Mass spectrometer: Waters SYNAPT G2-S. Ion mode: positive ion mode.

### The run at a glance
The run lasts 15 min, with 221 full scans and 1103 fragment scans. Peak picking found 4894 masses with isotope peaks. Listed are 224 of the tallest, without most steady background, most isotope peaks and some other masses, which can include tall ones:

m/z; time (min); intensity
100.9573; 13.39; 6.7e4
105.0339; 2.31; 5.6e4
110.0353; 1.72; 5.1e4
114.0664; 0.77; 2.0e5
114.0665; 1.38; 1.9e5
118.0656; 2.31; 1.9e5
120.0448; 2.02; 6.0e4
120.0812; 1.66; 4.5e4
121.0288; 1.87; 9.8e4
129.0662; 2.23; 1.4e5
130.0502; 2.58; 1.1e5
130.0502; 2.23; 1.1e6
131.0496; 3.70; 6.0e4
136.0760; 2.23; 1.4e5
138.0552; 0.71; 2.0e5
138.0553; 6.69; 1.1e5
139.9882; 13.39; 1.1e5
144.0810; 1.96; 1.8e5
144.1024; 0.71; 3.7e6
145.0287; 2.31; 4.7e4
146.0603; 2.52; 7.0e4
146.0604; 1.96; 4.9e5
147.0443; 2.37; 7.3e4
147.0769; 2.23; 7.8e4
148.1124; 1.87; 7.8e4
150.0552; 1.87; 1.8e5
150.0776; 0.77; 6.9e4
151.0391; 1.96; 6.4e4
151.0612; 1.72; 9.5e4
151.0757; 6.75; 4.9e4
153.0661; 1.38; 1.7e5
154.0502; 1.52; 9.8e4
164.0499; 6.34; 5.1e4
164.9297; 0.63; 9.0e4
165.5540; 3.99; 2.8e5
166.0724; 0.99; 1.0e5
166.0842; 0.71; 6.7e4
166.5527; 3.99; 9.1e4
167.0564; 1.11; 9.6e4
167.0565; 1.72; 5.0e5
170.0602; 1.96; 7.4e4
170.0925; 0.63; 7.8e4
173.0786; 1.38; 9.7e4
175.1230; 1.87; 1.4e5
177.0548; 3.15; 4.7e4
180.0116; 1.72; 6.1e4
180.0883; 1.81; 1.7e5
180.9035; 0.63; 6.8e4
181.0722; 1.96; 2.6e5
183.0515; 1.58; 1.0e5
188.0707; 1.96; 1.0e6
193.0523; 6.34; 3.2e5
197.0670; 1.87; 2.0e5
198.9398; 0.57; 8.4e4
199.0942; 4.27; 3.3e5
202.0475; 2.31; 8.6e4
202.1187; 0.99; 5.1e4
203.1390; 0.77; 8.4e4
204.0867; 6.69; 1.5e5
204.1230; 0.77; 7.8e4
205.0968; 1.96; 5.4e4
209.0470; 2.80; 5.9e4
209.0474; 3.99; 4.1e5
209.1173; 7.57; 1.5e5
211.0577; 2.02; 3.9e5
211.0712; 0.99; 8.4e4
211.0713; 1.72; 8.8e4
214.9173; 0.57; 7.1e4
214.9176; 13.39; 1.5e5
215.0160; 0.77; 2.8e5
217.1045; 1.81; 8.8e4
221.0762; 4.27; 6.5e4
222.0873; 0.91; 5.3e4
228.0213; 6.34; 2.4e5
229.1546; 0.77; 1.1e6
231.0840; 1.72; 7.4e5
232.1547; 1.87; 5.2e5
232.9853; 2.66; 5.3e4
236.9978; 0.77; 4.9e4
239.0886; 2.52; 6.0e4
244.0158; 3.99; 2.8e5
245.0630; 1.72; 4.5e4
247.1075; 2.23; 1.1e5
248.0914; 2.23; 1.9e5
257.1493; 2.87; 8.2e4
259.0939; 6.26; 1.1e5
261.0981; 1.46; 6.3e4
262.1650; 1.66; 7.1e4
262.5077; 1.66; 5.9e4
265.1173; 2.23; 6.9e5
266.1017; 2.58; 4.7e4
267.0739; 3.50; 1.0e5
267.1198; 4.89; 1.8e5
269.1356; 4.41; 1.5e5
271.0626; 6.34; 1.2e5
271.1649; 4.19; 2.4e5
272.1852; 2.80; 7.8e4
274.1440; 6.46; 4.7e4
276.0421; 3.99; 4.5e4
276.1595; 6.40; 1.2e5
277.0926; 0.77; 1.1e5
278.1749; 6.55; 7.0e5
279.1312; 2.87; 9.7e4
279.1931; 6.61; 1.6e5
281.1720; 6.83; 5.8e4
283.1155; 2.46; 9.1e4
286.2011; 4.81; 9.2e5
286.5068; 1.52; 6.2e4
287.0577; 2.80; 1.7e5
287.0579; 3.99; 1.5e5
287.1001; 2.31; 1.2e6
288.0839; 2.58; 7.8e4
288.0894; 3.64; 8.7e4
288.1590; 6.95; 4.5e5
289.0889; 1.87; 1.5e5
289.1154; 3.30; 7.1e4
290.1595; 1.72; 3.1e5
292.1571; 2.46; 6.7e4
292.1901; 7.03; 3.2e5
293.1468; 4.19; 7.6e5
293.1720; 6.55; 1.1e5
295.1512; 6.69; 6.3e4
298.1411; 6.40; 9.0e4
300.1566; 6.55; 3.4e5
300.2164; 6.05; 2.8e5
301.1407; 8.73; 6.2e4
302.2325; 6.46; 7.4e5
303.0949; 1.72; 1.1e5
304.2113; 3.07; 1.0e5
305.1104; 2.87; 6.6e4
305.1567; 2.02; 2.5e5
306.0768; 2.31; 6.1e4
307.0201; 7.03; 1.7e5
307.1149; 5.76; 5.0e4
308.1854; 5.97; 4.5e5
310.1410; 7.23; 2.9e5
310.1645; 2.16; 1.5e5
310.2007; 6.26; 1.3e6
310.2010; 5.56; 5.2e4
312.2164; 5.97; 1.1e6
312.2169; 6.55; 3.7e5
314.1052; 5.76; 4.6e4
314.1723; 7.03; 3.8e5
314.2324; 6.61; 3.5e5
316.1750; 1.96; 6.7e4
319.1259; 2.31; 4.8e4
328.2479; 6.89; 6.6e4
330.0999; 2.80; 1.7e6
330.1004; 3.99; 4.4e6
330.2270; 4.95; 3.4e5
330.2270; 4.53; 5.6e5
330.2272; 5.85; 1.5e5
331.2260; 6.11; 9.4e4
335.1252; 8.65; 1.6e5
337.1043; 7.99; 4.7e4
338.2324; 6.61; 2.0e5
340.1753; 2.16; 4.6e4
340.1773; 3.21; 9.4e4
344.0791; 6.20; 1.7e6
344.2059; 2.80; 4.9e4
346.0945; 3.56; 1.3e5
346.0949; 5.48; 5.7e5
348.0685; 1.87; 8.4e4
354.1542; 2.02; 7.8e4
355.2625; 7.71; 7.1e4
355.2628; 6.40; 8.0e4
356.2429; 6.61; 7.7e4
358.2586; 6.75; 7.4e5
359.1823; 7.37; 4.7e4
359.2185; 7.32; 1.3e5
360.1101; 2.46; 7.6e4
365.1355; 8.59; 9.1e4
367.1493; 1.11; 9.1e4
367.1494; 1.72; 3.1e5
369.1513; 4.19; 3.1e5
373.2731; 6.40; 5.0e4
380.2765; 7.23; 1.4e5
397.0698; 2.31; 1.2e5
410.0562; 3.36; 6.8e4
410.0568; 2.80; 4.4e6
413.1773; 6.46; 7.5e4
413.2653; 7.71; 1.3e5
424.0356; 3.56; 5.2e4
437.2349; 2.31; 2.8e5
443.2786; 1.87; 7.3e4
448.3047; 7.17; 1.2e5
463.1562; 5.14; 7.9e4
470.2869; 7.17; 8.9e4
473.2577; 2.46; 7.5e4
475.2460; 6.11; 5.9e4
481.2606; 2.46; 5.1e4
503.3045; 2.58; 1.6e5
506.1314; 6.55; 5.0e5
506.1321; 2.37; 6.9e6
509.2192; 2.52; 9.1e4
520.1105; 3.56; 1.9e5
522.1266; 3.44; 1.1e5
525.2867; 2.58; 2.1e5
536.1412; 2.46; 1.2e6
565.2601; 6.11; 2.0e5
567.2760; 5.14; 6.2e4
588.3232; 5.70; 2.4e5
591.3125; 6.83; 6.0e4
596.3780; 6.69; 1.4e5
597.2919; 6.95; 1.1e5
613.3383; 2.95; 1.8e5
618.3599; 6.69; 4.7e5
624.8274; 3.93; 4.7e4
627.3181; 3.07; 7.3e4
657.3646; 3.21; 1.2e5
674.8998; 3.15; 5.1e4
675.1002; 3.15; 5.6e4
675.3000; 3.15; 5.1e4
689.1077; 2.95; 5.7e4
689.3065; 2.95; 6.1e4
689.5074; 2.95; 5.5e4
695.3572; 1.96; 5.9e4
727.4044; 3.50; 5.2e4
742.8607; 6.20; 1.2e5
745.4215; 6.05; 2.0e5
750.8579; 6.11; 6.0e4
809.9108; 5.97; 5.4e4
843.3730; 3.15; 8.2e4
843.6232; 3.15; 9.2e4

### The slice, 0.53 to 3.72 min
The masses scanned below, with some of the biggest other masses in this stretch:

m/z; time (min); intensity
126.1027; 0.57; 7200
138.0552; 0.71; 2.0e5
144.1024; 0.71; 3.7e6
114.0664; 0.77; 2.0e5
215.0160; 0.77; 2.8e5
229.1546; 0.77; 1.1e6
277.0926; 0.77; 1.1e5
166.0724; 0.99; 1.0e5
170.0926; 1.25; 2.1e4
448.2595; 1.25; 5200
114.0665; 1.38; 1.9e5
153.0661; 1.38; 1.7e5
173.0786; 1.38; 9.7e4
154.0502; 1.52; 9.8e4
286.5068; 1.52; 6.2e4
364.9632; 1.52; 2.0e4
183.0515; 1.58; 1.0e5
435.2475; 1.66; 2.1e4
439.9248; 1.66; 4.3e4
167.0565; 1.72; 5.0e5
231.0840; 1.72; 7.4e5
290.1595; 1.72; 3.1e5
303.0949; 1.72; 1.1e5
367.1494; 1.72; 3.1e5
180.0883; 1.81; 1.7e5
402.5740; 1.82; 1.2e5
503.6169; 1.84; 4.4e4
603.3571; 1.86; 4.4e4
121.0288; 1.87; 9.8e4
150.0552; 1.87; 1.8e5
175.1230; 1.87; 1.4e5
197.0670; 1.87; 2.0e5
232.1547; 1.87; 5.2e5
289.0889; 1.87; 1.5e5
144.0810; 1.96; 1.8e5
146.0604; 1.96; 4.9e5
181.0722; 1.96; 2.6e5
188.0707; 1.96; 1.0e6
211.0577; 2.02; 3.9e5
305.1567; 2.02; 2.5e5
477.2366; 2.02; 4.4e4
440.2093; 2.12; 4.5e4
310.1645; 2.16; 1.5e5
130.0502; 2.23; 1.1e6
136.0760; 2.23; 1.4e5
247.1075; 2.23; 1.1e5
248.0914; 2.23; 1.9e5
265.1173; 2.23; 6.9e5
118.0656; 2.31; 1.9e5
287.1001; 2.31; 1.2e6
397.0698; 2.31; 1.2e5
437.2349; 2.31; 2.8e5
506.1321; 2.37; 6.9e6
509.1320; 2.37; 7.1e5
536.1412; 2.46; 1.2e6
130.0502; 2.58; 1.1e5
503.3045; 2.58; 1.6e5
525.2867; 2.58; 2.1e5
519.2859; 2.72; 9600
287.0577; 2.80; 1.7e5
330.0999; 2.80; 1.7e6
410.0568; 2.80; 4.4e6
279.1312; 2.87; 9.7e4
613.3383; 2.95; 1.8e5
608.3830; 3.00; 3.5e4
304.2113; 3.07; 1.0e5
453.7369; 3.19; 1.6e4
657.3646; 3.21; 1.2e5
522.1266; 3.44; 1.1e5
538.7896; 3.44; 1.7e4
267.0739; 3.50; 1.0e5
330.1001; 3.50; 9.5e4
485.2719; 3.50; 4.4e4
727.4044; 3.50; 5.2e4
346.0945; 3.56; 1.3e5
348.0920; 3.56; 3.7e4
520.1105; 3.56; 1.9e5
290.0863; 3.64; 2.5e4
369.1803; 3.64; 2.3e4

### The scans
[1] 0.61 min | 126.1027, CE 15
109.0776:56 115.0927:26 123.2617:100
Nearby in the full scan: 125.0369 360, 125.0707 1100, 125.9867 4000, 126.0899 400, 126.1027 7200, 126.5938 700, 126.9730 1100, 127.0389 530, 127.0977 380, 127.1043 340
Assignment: Ion formula probably C6H12N3+. May be an in-source fragment. Some main peaks are unassigned, so the spectrum may be mixed. The spectrum may be mixed.

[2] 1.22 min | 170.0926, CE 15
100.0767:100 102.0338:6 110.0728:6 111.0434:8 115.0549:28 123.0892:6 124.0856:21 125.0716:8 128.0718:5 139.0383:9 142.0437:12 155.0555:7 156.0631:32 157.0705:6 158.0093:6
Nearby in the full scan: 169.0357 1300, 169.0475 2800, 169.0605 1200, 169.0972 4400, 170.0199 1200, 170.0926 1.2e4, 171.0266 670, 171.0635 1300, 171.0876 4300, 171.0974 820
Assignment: C7H12N3O2+; most likely C7H11N3O2 as [M+H]+. No structure assigned.
Structure candidates for C7H11N3O2 [M+H]+, most likely first: c1nc(CN2CCOCC2)no1 (in silico): 0.08; 1-(1,2,4-oxadiazol-3-ylmethyl)pyrrolidin-3-ol, OC1CCN(Cc2ncon2)C1: 0.05; not listed: 0.87
Peak formulas, by exact mass: 100.0767: C5H10NO+ loss of C2H2N2O; 111.0434: C6H7O2+ loss of CH5N3; 124.0856: C6H10N3+ loss of CH2O2; 125.0716: C6H9N2O+ loss of CH3NO; 128.0718: C6H10NO2+ loss of CH2N2

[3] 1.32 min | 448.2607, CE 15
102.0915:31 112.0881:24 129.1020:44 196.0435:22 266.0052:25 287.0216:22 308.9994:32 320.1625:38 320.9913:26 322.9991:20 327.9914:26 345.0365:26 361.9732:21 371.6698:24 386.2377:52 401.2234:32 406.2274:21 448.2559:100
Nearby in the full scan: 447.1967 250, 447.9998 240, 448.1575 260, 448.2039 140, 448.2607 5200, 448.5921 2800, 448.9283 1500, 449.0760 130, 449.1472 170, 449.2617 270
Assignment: Reads as multiply charged ion. Another ion of the same compound would help confirm this. The spectrum may be mixed.

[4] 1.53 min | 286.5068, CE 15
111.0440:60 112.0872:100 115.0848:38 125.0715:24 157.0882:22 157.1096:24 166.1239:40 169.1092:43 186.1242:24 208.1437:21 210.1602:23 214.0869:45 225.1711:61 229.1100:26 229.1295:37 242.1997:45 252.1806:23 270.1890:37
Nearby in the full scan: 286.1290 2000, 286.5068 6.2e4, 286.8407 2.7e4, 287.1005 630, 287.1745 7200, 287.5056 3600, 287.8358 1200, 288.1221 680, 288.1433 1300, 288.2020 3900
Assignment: No formula scored well. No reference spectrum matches.

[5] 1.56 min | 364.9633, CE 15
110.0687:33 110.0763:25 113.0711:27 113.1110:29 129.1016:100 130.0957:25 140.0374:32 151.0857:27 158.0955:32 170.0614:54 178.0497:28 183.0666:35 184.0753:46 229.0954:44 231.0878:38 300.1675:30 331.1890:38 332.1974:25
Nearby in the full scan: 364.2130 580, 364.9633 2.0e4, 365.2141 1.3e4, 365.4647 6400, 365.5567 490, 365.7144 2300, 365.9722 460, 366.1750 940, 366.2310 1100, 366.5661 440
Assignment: Small ions: 113.0711 C5H9N2O+. No formula scored well. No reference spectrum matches. The spectrum may be mixed.

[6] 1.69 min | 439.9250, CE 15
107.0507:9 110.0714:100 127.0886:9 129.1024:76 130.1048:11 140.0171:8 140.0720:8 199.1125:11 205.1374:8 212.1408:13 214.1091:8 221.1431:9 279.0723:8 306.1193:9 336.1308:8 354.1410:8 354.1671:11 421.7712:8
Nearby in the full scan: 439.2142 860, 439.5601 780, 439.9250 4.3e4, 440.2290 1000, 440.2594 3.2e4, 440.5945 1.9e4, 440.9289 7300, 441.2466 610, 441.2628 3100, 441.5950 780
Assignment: Small ions: 140.0720 C7H10NO2+. No formula scored well. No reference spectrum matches. The spectrum may be mixed.

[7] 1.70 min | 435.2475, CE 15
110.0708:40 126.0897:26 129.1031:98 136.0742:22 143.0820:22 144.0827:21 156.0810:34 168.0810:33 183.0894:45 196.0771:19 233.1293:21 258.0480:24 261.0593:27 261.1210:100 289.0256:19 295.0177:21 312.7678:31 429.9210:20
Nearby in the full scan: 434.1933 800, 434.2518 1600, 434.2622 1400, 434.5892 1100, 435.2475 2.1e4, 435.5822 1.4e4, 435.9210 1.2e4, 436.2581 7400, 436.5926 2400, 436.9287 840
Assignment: Small ions: 156.0810 C11H10N+. No formula scored well. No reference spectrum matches. The spectrum may be mixed.

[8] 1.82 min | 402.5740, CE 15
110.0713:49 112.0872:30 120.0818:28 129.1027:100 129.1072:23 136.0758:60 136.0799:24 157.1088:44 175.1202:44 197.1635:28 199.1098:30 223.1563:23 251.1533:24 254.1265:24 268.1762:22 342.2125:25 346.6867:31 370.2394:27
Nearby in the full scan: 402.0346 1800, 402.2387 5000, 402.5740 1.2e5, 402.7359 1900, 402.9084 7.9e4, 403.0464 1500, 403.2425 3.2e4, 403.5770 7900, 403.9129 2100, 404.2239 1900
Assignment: Small ions: 120.0818 C8H10N+. No formula scored well. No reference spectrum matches. The spectrum may be mixed.

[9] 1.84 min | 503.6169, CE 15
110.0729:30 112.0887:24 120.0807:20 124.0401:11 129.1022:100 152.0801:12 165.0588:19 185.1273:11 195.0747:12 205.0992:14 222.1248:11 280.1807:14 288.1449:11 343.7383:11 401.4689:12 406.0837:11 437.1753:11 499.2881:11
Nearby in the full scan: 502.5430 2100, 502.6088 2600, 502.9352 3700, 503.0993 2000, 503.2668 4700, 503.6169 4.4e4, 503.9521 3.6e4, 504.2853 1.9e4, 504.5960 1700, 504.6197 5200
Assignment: Small ions: 120.0807 C8H10N+. No formula scored well. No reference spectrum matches. The spectrum may be mixed.

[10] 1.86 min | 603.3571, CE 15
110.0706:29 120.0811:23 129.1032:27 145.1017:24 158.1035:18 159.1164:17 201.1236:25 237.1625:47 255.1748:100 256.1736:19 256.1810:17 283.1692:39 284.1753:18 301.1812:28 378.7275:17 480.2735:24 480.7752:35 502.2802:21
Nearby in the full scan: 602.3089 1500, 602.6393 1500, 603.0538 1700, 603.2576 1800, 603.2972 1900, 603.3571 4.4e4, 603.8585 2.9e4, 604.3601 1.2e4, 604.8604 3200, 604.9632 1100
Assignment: Small ions: 145.1017 C11H13+, 129.1032 C6H13N2O+, 120.0811 C8H10N+. No formula scored well. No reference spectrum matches. The spectrum may be mixed.

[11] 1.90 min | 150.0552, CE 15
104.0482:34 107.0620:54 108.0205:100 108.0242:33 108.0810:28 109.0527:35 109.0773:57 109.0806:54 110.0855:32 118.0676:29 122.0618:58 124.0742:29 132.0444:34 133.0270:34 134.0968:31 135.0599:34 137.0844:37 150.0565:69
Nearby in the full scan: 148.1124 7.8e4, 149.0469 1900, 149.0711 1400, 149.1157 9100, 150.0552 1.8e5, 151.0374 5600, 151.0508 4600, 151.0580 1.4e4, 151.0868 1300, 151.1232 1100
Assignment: Ion formula probably C8H8NO2+. Some main peaks are unassigned, so the spectrum may be mixed.

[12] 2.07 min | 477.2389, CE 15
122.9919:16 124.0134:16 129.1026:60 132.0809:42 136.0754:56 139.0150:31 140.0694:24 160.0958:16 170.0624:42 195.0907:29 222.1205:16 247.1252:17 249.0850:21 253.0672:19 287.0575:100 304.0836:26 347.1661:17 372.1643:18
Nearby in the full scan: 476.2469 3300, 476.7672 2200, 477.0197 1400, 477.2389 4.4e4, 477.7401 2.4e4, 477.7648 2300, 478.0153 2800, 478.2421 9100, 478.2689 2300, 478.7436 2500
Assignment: Small ions: 132.0809 C9H10N+. No formula scored well. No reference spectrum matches. The spectrum may be mixed.

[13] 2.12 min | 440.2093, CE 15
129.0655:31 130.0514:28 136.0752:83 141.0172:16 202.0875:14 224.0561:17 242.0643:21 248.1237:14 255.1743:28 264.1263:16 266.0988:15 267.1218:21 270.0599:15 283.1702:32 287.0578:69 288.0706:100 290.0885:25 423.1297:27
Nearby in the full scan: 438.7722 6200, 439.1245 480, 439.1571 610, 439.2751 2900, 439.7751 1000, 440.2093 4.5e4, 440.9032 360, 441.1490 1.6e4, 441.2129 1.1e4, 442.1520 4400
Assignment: No formula scored well. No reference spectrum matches.

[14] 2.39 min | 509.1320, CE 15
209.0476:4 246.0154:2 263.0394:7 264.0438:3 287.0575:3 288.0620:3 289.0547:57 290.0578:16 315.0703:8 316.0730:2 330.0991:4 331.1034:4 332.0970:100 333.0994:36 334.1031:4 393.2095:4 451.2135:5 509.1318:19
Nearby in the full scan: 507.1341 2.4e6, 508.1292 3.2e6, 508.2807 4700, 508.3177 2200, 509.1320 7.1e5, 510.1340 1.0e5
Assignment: Candidate ion formulas, none certain: C22H26N2O10P+, score 0.10. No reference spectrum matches.

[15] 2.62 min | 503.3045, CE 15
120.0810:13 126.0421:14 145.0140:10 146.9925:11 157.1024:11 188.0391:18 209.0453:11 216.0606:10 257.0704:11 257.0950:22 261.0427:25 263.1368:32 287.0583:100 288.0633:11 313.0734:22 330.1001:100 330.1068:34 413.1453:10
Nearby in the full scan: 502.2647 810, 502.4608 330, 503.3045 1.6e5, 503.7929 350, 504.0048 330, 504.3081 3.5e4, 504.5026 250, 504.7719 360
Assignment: Small ions: 157.1024 C12H13+, 120.0810 C8H10N+. No formula scored well. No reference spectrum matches.

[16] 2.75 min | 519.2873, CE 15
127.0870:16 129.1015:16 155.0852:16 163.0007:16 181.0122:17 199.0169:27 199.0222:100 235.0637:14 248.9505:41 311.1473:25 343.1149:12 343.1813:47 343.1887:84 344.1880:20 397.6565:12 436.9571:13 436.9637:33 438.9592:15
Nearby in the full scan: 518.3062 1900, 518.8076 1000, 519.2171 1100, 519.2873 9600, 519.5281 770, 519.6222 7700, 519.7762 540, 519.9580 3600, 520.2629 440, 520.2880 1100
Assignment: No formula scored well. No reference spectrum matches. The spectrum may be mixed.

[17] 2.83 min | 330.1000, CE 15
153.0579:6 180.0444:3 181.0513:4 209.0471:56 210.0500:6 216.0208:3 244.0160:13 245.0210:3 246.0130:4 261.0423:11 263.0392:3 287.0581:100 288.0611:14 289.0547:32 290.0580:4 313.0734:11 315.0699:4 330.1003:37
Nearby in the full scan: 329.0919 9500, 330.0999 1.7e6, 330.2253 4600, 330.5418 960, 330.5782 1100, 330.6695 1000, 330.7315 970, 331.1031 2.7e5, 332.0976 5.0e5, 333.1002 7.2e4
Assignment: C17H17ClN3O2+; most likely C17H16ClN3O2 as [M+H]+. No structure assigned.
Structure candidates for C17H16ClN3O2 [M+H]+, most likely first: 8-Hydroxyamoxapine, Oc1ccc2c(c1)N=C(N1CCNCC1)c1cc(Cl)ccc1O2: 0.16; 7-Hydroxyamoxapine, Oc1ccc2c(c1)Oc1ccc(Cl)cc1C(N1CCNCC1)=N2: 0.16; not listed: 0.68
Peak formulas, by exact mass: 209.0471: C10H10ClN2O+; 244.0160: C13H7ClNO2+ loss of C4H10N2; 261.0423: C13H10ClN2O2+ loss of C4H7N; 287.0581: C15H12ClN2O2+ loss of C2H5N; 313.0734: C17H14ClN2O2+ loss of NH3; 330.1003: precursor

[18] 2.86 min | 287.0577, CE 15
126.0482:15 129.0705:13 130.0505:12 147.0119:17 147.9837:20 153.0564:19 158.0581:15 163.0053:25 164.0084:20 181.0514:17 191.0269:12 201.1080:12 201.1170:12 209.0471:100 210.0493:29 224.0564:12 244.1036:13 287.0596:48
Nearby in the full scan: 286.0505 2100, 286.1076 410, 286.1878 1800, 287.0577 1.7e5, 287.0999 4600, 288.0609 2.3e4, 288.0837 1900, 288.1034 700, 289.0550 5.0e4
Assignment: Appears at about the same time as scan 17, whose fragments include this mass, so it may be a piece broken off in the ion source. Without that clue: Small ions: 129.0705 C10H9+. No formula scored well. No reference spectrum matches.

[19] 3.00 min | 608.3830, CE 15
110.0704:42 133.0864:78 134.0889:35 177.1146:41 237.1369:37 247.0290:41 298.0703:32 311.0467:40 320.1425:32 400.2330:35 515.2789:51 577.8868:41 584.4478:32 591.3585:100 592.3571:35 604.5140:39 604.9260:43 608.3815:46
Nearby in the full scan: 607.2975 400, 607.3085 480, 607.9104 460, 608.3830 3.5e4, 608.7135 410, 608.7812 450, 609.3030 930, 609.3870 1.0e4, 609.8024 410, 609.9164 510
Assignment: Composition C26H58NO14+; not identified further. A better scan would help confirm this.

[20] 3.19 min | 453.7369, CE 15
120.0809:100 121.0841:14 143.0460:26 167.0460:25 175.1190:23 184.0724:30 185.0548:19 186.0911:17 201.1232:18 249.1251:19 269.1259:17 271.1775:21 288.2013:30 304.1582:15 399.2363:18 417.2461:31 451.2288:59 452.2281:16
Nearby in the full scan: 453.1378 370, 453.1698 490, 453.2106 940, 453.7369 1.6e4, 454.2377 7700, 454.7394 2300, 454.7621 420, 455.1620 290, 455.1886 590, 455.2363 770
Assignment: Small ions: 120.0809 C8H10N+. No formula scored well. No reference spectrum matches.

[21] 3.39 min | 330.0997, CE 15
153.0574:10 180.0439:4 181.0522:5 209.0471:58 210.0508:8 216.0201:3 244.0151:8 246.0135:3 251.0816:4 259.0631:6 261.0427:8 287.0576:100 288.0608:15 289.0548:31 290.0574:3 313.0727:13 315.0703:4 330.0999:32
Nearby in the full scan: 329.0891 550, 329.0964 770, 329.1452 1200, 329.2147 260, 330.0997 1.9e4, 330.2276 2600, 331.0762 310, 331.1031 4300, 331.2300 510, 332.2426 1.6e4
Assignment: C17H17ClN3O2+; most likely C17H16ClN3O2 as [M+H]+. No structure assigned.
Structure candidates for C17H16ClN3O2 [M+H]+, most likely first: 8-Hydroxyamoxapine, Oc1ccc2c(c1)N=C(N1CCNCC1)c1cc(Cl)ccc1O2: 0.16; 7-Hydroxyamoxapine, Oc1ccc2c(c1)Oc1ccc(Cl)cc1C(N1CCNCC1)=N2: 0.16; not listed: 0.68
Peak formulas, by exact mass: 181.0522: C9H10ClN2+; 209.0471: C10H10ClN2O+; 244.0151: C13H7ClNO2+ loss of C4H10N2; 259.0631: C14H12ClN2O+ loss of C3H5NO; 261.0427: C13H10ClN2O2+ loss of C4H7N; 287.0576: C15H12ClN2O2+ loss of C2H5N; 313.0727: C17H14ClN2O2+ loss of NH3; 330.0999: precursor

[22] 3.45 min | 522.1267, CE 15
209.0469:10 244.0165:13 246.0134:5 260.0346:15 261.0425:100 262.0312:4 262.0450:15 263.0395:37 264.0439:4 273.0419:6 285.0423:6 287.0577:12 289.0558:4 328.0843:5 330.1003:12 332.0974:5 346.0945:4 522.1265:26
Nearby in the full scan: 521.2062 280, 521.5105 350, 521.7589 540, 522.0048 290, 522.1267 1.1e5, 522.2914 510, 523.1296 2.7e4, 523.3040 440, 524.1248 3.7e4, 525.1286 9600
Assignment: Candidate ion formulas, none certain: C20H28NO13S+, score 0.12. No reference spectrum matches.

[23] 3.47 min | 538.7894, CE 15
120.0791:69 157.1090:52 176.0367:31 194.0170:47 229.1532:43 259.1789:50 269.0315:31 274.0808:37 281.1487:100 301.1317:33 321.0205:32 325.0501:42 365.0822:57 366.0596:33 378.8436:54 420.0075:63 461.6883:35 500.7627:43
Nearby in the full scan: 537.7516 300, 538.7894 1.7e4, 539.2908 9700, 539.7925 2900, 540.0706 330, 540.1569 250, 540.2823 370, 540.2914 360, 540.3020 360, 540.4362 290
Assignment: No formula scored well. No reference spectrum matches.

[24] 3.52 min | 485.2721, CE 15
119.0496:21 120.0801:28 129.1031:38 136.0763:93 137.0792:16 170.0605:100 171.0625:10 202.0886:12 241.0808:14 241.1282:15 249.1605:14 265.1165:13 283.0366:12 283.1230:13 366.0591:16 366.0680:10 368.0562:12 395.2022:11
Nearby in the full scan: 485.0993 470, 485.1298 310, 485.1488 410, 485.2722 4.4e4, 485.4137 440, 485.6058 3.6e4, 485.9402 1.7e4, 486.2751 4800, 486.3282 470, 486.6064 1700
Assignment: No formula scored well. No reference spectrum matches. The spectrum may be mixed.

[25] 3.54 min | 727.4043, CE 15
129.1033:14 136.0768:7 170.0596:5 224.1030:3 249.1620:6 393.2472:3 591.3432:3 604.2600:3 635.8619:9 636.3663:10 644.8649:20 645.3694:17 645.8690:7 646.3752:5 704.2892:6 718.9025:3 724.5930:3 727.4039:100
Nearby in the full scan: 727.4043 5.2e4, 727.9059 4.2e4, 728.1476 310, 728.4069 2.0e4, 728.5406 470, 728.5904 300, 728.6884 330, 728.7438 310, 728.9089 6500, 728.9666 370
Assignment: Small ions: 136.0768 C8H10NO+, 129.1033 C6H13N2O+. No formula scored well. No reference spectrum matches.

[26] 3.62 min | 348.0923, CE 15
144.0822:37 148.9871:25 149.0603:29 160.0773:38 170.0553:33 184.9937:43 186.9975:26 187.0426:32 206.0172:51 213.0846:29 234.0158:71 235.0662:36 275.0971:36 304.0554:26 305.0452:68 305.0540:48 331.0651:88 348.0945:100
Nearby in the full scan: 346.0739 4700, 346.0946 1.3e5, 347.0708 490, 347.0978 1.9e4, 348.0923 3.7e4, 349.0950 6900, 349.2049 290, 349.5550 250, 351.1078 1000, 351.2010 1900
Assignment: Ion formula probably C17H17ClN3O3+. What was isolated is the M+2 isotope of that ion.

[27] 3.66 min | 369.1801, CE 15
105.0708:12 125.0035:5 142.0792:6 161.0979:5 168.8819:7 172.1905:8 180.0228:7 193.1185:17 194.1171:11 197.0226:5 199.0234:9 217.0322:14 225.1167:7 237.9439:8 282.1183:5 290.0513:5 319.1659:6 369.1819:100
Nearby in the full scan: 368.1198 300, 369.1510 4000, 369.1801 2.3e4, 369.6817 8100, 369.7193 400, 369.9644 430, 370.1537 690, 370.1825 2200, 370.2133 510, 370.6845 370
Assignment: Ion formula probably C21H25N2O4+. A better scan would help confirm this.

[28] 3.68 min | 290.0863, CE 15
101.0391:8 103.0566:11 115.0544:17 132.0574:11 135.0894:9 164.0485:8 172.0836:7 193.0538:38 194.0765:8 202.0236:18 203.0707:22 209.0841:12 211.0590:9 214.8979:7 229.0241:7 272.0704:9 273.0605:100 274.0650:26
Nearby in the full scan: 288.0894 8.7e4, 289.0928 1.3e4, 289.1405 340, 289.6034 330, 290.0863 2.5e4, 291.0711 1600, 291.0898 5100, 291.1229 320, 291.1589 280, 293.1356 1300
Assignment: Neutral losses: NH3 to 273.0605. Small ions: 115.0544 C9H7+, 101.0391 C8H5+. Candidate ion formulas, none certain: C15H16NO3S+, score 0.14. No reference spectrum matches.

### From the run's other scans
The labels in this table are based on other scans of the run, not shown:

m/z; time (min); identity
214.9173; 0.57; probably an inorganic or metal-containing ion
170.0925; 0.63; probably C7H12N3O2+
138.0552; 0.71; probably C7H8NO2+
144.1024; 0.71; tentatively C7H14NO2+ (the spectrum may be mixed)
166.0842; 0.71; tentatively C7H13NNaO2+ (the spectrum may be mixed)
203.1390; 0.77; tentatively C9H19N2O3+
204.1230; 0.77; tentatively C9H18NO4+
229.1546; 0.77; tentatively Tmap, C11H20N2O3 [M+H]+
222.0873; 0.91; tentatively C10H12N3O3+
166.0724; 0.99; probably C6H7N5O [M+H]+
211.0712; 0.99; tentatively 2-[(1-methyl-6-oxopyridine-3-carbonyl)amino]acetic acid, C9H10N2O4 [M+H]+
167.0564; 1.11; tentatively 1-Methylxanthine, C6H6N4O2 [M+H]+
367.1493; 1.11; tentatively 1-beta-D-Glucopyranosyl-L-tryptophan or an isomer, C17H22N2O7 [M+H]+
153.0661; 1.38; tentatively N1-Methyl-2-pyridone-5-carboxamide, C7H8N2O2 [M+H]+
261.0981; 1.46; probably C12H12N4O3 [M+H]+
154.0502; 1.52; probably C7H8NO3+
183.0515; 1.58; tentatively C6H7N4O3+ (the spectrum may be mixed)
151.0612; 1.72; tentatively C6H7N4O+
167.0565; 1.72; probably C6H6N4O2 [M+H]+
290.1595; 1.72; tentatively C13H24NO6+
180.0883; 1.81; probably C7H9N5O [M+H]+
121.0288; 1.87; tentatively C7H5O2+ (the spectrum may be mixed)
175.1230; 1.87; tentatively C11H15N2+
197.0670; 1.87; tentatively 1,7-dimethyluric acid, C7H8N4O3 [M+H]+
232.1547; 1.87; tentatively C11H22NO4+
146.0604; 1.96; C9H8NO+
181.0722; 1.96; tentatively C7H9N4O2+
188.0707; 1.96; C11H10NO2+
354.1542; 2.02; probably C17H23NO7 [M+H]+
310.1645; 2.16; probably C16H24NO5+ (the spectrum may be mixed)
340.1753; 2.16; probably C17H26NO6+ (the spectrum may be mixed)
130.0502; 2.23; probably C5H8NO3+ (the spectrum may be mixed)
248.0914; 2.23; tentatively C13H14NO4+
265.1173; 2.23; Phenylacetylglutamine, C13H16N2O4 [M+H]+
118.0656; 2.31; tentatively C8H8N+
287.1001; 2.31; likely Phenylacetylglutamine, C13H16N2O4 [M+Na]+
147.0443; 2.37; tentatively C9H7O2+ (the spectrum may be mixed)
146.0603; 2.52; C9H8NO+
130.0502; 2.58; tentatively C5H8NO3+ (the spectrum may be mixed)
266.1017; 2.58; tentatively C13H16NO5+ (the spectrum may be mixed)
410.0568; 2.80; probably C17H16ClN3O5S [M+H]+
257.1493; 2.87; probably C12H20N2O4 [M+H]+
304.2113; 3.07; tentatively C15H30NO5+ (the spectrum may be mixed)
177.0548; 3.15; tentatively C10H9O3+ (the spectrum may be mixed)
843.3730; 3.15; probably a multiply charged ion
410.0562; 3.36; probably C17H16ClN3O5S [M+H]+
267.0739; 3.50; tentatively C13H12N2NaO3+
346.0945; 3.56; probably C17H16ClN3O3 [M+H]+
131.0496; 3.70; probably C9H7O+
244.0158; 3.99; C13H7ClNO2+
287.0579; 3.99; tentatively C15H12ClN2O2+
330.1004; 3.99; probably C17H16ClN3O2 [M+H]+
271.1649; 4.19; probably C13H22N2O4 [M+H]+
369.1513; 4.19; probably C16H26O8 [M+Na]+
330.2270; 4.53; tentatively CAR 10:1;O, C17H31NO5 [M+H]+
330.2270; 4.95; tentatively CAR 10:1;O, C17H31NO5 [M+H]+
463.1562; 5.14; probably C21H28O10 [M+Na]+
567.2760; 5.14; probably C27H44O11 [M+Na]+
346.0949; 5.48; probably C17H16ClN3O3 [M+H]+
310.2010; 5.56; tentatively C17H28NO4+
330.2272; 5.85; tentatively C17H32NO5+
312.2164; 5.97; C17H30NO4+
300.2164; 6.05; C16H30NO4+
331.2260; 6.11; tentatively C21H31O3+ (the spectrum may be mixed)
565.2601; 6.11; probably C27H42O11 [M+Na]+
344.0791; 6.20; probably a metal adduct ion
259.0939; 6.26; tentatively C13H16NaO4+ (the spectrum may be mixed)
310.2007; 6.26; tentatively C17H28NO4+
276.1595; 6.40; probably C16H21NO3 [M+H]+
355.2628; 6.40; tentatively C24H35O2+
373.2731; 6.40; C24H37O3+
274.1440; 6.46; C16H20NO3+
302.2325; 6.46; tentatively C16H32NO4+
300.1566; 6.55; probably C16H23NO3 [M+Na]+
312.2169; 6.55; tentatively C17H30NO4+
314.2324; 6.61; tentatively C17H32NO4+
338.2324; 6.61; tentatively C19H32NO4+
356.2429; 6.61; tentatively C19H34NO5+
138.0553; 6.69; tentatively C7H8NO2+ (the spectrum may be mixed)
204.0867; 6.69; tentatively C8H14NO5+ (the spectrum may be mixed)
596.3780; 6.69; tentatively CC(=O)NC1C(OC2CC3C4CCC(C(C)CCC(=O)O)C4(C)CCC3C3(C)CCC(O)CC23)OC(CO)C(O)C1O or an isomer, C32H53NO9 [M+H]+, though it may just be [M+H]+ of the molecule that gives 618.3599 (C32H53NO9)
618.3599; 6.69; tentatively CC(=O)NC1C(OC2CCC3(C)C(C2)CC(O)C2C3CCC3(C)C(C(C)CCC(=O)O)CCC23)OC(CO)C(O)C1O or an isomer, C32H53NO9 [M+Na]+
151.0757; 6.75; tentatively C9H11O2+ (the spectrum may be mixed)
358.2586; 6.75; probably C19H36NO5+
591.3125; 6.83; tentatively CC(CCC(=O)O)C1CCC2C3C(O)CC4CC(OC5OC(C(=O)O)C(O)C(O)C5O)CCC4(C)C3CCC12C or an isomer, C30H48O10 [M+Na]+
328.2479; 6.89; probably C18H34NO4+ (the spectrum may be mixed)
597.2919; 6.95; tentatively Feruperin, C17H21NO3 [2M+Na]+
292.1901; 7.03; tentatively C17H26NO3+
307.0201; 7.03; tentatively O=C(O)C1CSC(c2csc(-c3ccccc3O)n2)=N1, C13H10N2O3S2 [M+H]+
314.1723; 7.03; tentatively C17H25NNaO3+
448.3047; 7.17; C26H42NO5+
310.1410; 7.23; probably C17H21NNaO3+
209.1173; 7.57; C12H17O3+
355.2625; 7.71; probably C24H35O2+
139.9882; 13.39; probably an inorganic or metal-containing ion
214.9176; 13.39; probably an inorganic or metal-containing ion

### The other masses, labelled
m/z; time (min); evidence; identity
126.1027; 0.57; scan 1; tentatively C6H12N3+ (the spectrum may be mixed)
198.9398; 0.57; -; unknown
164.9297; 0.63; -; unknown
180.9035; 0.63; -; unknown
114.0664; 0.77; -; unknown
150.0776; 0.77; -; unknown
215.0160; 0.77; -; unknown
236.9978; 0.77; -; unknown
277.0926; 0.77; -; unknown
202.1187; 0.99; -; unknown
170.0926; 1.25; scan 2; probably C7H11N3O2 [M+H]+
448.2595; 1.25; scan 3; probably a multiply charged ion
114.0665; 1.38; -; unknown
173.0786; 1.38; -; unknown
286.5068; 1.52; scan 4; unknown
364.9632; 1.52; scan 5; unknown
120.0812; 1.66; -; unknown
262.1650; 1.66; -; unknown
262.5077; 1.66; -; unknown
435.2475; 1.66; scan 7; unknown
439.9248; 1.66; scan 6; unknown
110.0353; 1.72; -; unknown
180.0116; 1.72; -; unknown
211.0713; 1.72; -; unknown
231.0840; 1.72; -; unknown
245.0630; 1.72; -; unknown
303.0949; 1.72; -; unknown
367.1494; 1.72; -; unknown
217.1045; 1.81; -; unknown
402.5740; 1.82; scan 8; unknown
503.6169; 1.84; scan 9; unknown
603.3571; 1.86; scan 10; unknown
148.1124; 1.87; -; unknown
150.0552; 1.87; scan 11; tentatively C8H8NO2+ (the spectrum may be mixed)
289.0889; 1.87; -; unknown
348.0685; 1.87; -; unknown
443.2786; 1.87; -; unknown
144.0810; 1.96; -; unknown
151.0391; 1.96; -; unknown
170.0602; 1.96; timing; probably [M+H-H2O]+ of the molecule that gives 188.0707 (C11H9NO2)
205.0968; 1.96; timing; probably [M+NH4]+ of the molecule that gives 188.0707 (C11H9NO2)
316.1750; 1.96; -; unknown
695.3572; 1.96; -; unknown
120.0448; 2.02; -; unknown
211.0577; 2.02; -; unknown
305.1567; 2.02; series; probably a PEG-type polymer or detergent, in a series 44.026 Da apart in neutral mass
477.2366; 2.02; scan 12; unknown
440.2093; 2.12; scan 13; unknown
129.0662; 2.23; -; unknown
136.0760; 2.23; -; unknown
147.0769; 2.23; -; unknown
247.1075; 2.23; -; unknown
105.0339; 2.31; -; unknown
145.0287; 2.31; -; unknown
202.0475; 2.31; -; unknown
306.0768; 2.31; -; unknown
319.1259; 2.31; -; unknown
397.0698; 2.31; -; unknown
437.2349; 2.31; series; probably a PEG-type polymer or detergent, in a series 44.026 Da apart in neutral mass
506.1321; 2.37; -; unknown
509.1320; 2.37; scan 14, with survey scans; probably an isotope peak of 506.1321
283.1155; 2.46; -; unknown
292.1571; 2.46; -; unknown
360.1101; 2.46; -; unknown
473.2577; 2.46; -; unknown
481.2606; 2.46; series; probably a PEG-type polymer or detergent, in a series 44.026 Da apart in neutral mass
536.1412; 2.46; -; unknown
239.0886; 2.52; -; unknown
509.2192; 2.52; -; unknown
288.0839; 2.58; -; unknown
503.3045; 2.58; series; probably a PEG-type polymer or detergent, in a series 44.026 Da apart in neutral mass
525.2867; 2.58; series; probably a PEG-type polymer or detergent, in a series 44.026 Da apart in neutral mass
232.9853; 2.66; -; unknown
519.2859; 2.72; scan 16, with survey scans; probably an isotope peak of 517.2911
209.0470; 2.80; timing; probably an in-source fragment of the molecule that gives 330.0999 (C17H16ClN3O2)
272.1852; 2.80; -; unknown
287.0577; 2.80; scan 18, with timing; probably an in-source fragment of the molecule that gives 330.0999 (C17H16ClN3O2)
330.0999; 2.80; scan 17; probably C17H16ClN3O2 [M+H]+
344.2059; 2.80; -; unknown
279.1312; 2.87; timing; probably [M+Na]+ of the molecule that gives 257.1493 (C12H20N2O4)
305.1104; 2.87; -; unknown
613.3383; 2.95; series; probably a PEG-type polymer or detergent, in a series 44.026 Da apart in neutral mass
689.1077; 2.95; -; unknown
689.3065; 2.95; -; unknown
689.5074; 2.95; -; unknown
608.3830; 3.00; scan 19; probably C26H58NO14+
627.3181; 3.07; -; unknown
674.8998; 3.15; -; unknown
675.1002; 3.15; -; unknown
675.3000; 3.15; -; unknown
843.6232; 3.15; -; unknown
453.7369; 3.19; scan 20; unknown
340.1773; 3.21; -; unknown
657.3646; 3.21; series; probably a PEG-type polymer or detergent, in a series 44.026 Da apart in neutral mass
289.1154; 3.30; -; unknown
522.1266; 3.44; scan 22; unknown
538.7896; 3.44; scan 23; unknown
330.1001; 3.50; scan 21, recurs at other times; probably C17H16ClN3O2 [M+H]+ (perhaps background, or a peak's tail)
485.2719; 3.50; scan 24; unknown
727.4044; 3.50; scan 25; unknown
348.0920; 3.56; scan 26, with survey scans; probably an isotope peak of 346.0945
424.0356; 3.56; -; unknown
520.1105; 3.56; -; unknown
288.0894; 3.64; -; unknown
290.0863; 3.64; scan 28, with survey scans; probably an isotope peak of 288.0894
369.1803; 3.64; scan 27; tentatively C21H25N2O4+
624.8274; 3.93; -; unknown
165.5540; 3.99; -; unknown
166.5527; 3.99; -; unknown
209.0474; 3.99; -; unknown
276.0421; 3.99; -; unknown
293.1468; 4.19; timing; probably [M+Na]+ of the molecule that gives 271.1649 (C13H22N2O4)
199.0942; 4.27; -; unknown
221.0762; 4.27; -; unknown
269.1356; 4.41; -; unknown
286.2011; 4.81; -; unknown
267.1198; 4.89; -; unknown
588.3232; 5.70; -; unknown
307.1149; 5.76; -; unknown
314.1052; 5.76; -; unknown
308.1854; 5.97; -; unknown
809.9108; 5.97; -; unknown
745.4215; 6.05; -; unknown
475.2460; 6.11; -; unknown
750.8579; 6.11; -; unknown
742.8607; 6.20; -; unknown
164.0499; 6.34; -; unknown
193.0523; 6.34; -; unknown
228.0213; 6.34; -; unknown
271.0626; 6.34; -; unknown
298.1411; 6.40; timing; probably [M+Na]+ of the molecule that gives 276.1595 (C16H21NO3)
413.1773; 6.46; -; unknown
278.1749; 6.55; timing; probably [M+H]+ of the molecule that gives 300.1566 (C16H23NO3)
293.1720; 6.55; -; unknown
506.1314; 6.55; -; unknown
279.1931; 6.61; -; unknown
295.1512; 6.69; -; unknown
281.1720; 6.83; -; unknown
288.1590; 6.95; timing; probably [M+H]+ of the molecule that gives 597.2919 (tentatively Feruperin)
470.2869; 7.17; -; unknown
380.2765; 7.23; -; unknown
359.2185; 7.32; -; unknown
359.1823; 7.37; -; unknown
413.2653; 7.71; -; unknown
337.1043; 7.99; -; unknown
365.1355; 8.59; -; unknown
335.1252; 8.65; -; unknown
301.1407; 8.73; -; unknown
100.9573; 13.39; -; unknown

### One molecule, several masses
- At 1.96 min, 3 masses probably come from one molecule, C11H9NO2: 188.0707 [M+H]+, 205.0968 [M+NH4]+ and 170.0602 [M+H-H2O]+.
- At 2.80 min, 3 masses probably come from one molecule, C17H16ClN3O2: 330.0999 [M+H]+, 209.0470 fragment and 287.0577 fragment.
- At 2.87 min, 2 masses probably come from one molecule, C12H20N2O4: 257.1493 [M+H]+ and 279.1312 [M+Na]+.
- At 4.19 min, 2 masses probably come from one molecule, C13H22N2O4: 271.1649 [M+H]+ and 293.1468 [M+Na]+.
- At 6.40 min, 2 masses probably come from one molecule, C16H21NO3: 276.1595 [M+H]+ and 298.1411 [M+Na]+.
- At 6.55 min, 2 masses probably come from one molecule, C16H23NO3: 300.1566 [M+Na]+ and 278.1749 [M+H]+.
- At 6.95 min, 2 masses probably come from one molecule, tentatively Feruperin (C17H21NO3): 597.2919 [2M+Na]+ and 288.1590 [M+H]+.